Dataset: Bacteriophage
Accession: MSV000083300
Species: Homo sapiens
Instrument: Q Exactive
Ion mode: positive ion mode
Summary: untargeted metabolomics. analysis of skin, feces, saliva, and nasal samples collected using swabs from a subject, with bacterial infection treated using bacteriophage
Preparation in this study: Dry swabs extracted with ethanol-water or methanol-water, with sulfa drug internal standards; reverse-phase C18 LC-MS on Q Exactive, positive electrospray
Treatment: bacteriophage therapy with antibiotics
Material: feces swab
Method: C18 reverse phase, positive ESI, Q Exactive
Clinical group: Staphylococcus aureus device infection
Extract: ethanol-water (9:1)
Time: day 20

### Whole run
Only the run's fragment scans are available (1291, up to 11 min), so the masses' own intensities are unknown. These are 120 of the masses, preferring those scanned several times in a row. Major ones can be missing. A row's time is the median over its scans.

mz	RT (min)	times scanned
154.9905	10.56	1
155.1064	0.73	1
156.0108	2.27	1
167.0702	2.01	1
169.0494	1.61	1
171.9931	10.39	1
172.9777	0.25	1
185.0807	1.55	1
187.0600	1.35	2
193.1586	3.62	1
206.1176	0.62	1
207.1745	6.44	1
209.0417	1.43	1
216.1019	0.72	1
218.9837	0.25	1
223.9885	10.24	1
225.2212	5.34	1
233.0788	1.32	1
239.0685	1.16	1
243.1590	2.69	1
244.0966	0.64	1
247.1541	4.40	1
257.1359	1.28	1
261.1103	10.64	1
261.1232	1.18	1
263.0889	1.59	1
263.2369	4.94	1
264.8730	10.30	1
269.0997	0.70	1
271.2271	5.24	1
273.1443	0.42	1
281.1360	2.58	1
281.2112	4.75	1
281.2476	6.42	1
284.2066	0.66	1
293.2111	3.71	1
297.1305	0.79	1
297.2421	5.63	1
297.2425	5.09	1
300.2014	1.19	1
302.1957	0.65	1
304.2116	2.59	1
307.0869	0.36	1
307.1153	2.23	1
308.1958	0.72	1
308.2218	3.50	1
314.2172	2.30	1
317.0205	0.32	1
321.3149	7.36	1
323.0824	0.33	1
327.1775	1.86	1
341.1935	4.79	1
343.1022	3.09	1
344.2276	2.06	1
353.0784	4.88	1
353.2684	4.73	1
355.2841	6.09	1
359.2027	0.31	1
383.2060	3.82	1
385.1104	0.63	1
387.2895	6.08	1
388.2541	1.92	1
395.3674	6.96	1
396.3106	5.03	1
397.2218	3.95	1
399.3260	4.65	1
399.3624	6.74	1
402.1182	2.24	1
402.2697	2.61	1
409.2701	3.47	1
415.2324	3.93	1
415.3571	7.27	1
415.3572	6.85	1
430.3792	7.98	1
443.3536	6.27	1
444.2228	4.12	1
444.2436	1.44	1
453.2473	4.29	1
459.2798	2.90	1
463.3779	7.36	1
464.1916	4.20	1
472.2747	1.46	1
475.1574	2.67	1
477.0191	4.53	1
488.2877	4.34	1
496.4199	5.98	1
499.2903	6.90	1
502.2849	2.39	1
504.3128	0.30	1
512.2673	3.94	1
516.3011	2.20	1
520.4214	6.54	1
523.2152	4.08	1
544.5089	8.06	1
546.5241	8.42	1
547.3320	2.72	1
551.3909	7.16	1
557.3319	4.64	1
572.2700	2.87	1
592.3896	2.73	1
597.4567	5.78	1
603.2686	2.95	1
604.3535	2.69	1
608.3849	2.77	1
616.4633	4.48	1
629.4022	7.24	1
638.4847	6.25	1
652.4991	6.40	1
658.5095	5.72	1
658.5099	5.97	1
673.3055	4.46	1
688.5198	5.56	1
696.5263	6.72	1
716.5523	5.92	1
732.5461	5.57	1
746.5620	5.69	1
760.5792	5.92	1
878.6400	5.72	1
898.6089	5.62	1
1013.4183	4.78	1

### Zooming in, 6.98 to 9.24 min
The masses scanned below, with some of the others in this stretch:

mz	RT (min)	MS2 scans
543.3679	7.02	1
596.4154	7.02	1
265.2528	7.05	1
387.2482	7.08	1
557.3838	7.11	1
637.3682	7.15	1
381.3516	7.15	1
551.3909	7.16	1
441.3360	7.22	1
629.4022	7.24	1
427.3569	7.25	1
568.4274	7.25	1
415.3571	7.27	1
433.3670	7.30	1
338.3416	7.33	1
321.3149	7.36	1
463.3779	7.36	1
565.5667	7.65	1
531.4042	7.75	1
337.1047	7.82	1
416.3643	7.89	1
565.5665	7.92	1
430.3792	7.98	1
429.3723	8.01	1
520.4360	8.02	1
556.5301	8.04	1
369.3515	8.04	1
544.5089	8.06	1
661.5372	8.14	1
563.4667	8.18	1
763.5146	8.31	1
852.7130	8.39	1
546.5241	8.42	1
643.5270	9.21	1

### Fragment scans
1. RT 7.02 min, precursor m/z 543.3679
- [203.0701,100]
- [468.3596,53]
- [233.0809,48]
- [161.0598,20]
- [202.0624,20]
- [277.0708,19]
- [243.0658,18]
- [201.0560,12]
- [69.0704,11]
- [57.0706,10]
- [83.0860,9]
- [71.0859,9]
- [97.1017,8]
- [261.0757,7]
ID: The ion is best explained as C33H51O6+.
Annotated peaks:
  468.3596 = C31H48O3+•
  277.0708 = C14H13O6+
  261.0757 = C14H13O5+
  243.0658 = C14H11O4+
  233.0809 = C13H13O4+
  203.0701 = C12H11O3+
  202.0624 = C12H10O3+•
  161.0598 = C10H9O2+
  97.1017 = C7H13+
  83.0860 = C6H11+
  71.0859 = C5H11+
  69.0704 = C5H9+
  57.0706 = C4H9+

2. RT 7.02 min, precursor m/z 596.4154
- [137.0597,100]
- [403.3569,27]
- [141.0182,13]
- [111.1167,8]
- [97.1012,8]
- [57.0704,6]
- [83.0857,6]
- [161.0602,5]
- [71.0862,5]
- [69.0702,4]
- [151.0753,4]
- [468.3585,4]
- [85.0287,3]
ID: Ion C33H58NO8+, likely [M+NH4]+ of C33H54O8; structure open. (p = 0.95).
Annotated peaks:
  403.3569 = C27H47O2+
  161.0602 = C10H9O2+
  141.0182 = C6H5O4+
  137.0597 = C8H9O2+
  111.1167 = C8H15+
  97.1012 = C7H13+
  83.0857 = C6H11+
  71.0862 = C5H11+
  69.0702 = C5H9+
  57.0704 = C4H9+

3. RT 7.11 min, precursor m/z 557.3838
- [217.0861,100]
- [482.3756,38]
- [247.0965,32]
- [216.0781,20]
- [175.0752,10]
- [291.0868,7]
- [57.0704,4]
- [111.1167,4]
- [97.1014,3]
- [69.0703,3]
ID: Best ion formula, uncertain: C34H53O6+. (p = 0.81).
Annotated peaks:
  482.3756 = C32H50O3+•
  291.0868 = C15H15O6+
  247.0965 = C14H15O4+
  217.0861 = C13H13O3+
  216.0781 = C13H12O3+•
  175.0752 = C11H11O2+
  57.0704 = C4H9+

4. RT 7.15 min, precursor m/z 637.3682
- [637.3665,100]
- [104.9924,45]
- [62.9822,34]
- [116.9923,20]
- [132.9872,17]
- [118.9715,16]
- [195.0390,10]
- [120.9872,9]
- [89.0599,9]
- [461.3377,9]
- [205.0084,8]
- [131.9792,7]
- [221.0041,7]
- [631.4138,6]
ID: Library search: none. No confident formula. Mass differences fit C6H8O6 to 461.3377. Fragments with one fitting formula: 89.0599 C4H9O2+. Often a marker: 89.0599 (polyethylene glycol unit); isomers are possible.

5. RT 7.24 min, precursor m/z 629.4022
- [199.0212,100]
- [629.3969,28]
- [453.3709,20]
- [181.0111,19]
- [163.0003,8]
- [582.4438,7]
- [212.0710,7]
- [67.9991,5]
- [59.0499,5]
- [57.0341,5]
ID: Ion C35H58NaO8+, likely [M+Na]+ of C35H58O8; structure open. (p = 0.94).
Annotated peaks:
  629.3969 = precursor
  453.3709 = C29H50NaO2+
  199.0212 = C6H8NaO6+
  181.0111 = C6H6NaO5+
  163.0003 = C6H4NaO4+
  59.0499 = C3H7O+
  57.0341 = C3H5O+
Candidates for C35H58O8 [M+Na]+, with the chance of each:
  0.14 Cc1c(C)c2c(c(C)c1OC1OC(C(=O)O)C(O)C(O)C1O)CCC(C)(CCCC(C)CCCC(C)CCCC(C)C)O2 (in silico)
  0.86 not listed

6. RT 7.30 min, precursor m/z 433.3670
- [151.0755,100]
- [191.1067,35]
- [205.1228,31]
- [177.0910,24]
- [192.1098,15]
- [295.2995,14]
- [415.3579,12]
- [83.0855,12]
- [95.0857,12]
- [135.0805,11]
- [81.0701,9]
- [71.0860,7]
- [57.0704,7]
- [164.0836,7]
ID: Ion formula C28H49O3+; adduct and structure open. (p = 0.99). Class: Prenol lipids.
Annotated peaks:
  415.3579 = C28H47O2+ (H2O lost)
  295.2995 = C20H39O+
  205.1228 = C13H17O2+
  191.1067 = C12H15O2+
  177.0910 = C11H13O2+
  151.0755 = C9H11O2+
  135.0805 = C9H11O+
  95.0857 = C7H11+
  83.0855 = C6H11+
  81.0701 = C6H9+
  71.0860 = C5H11+
  57.0704 = C4H9+

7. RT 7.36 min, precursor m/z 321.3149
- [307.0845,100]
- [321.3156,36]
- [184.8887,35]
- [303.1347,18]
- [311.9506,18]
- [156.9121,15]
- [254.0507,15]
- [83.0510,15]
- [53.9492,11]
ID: Ion formula C22H41O+; adduct and structure open. A better scan would help confirm this. Much of the strong signal is not assigned to this ion.

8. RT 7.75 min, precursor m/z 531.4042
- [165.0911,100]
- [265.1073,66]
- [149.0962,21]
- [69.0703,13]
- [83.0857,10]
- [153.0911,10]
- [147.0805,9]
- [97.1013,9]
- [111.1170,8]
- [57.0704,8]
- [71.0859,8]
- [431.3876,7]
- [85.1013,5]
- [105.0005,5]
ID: [M+H]+, C33H54O5, C(CC(C)CCCC(C)CCCC(C)C)CC1(C)CCc2c(C)c(OC(=O)CCC(=O)O)c(C)c(C)c2O1, vitamin e succinate [level 2] The spectrum does not place double bonds or branches. (Lipids and lipid-like molecules / Prenol lipids).
Annotated peaks:
  431.3876 = C29H51O2+
  265.1073 = C14H17O5+
  165.0911 = C10H13O2+
  153.0911 = C9H13O2+
  149.0962 = C10H13O+
  147.0805 = C10H11O+
  111.1170 = C8H15+
  97.1013 = C7H13+
  85.1013 = C6H13+
  83.0857 = C6H11+
  71.0859 = C5H11+
  69.0703 = C5H9+
  57.0704 = C4H9+

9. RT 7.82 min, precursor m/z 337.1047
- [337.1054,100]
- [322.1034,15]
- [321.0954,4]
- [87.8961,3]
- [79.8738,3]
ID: Best ion formula, uncertain: C18H18NaO5+. A better scan would help confirm this.

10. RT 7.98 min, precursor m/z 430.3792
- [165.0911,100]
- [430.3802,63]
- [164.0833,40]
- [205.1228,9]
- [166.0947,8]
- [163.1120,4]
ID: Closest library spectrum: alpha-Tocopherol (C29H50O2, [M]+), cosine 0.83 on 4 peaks; too weak to name it. No confident formula. Fragments with one fitting formula: 165.0911 C10H13O2+.

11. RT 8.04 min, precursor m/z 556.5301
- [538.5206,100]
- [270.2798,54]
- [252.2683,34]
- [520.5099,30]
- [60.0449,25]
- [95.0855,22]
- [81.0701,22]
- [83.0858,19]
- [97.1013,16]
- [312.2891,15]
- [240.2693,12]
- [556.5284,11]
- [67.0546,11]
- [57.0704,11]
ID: Ion C34H70NO4+, likely [M+H]+ of C34H69NO4; structure open. (p = 0.97). Class: Sphingolipids.
Annotated peaks:
  556.5284 = precursor
  538.5206 = C34H68NO3+ (H2O lost)
  520.5099 = C34H66NO2+ (2 H2O lost)
  312.2891 = C19H38NO2+
  270.2798 = C17H36NO+
  252.2683 = C17H34N+
  240.2693 = C16H34N+
  97.1013 = C7H13+
  95.0855 = C7H11+
  83.0858 = C6H11+
  81.0701 = C6H9+
  67.0546 = C5H7+
  60.0449 = C2H6NO+
  57.0704 = C4H9+

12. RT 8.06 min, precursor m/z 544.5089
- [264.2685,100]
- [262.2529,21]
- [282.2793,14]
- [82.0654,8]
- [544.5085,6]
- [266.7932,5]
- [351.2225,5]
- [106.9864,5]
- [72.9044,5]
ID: ceramide; Cer 18:1;O2/18:2; C36H67NO3; [M+H-H2O]+. Double-bond positions are not determined.
Annotated peaks:
  544.5085 = precursor
  282.2793 = C18H36NO+
  264.2685 = C18H34N+
  262.2529 = C18H32N+
  82.0654 = C5H8N+

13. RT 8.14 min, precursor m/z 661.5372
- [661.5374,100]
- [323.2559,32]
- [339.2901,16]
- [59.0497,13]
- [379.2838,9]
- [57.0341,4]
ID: Best ion formula, uncertain: C39H74NaO6+. (p = 0.52).
Annotated peaks:
  661.5374 = precursor
  379.2838 = C23H39O4+
  339.2901 = C21H39O3+
  323.2559 = C18H36NaO3+
  59.0497 = C3H7O+
  57.0341 = C3H5O+

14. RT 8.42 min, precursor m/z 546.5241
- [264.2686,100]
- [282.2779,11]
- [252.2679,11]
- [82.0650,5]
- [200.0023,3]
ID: ceramide; Cer 18:1;O2/18:1; C36H69NO3; [M+H-H2O]+.
Annotated peaks:
  264.2686 = C18H34N+
  252.2679 = C17H34N+
  82.0650 = C5H8N+

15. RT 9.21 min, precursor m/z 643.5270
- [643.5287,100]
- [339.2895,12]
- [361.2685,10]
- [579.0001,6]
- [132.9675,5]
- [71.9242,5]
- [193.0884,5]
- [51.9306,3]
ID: Best ion formula, uncertain: C39H72NaO5+.

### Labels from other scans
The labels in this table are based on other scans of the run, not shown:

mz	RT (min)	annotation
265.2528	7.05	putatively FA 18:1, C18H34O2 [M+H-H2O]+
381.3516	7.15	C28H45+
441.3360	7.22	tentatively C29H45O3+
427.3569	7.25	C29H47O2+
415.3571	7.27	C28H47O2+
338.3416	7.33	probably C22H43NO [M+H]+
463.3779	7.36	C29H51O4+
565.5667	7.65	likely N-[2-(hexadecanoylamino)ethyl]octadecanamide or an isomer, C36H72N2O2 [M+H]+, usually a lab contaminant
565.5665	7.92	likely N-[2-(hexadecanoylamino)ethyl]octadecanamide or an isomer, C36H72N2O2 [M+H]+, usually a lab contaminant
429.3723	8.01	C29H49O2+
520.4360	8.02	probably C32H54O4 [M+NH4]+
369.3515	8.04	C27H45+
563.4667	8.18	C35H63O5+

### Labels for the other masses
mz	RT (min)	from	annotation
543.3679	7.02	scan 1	C33H51O6+
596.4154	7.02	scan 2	probably C33H54O8 [M+NH4]+
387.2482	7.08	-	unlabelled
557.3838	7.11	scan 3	tentatively C34H53O6+
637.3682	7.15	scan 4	unlabelled
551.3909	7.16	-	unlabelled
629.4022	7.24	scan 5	probably C35H58O8 [M+Na]+
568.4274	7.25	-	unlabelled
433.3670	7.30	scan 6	C28H49O3+
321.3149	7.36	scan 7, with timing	probably [M+H-NH3]+ of the molecule that gives 338.3416 (C22H43NO)
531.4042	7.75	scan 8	putatively vitamin e succinate or an isomer, C33H54O5 [M+H]+
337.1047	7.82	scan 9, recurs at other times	tentatively C18H18NaO5+ (perhaps background, or a peak's tail)
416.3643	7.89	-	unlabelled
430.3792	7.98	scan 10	unlabelled
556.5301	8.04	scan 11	probably C34H69NO4 [M+H]+
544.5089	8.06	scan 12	Cer 18:1;O2/18:2, C36H67NO3 [M+H-H2O]+
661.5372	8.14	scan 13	tentatively C39H74NaO6+
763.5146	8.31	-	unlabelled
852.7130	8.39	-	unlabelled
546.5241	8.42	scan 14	Cer 18:1;O2/18:1, C36H69NO3 [M+H-H2O]+
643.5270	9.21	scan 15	tentatively C39H72NaO5+

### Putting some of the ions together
- At 7.33 min, 2 masses probably come from one molecule, C22H43NO: 338.3416 [M+H]+ and 321.3149 [M+H-NH3]+.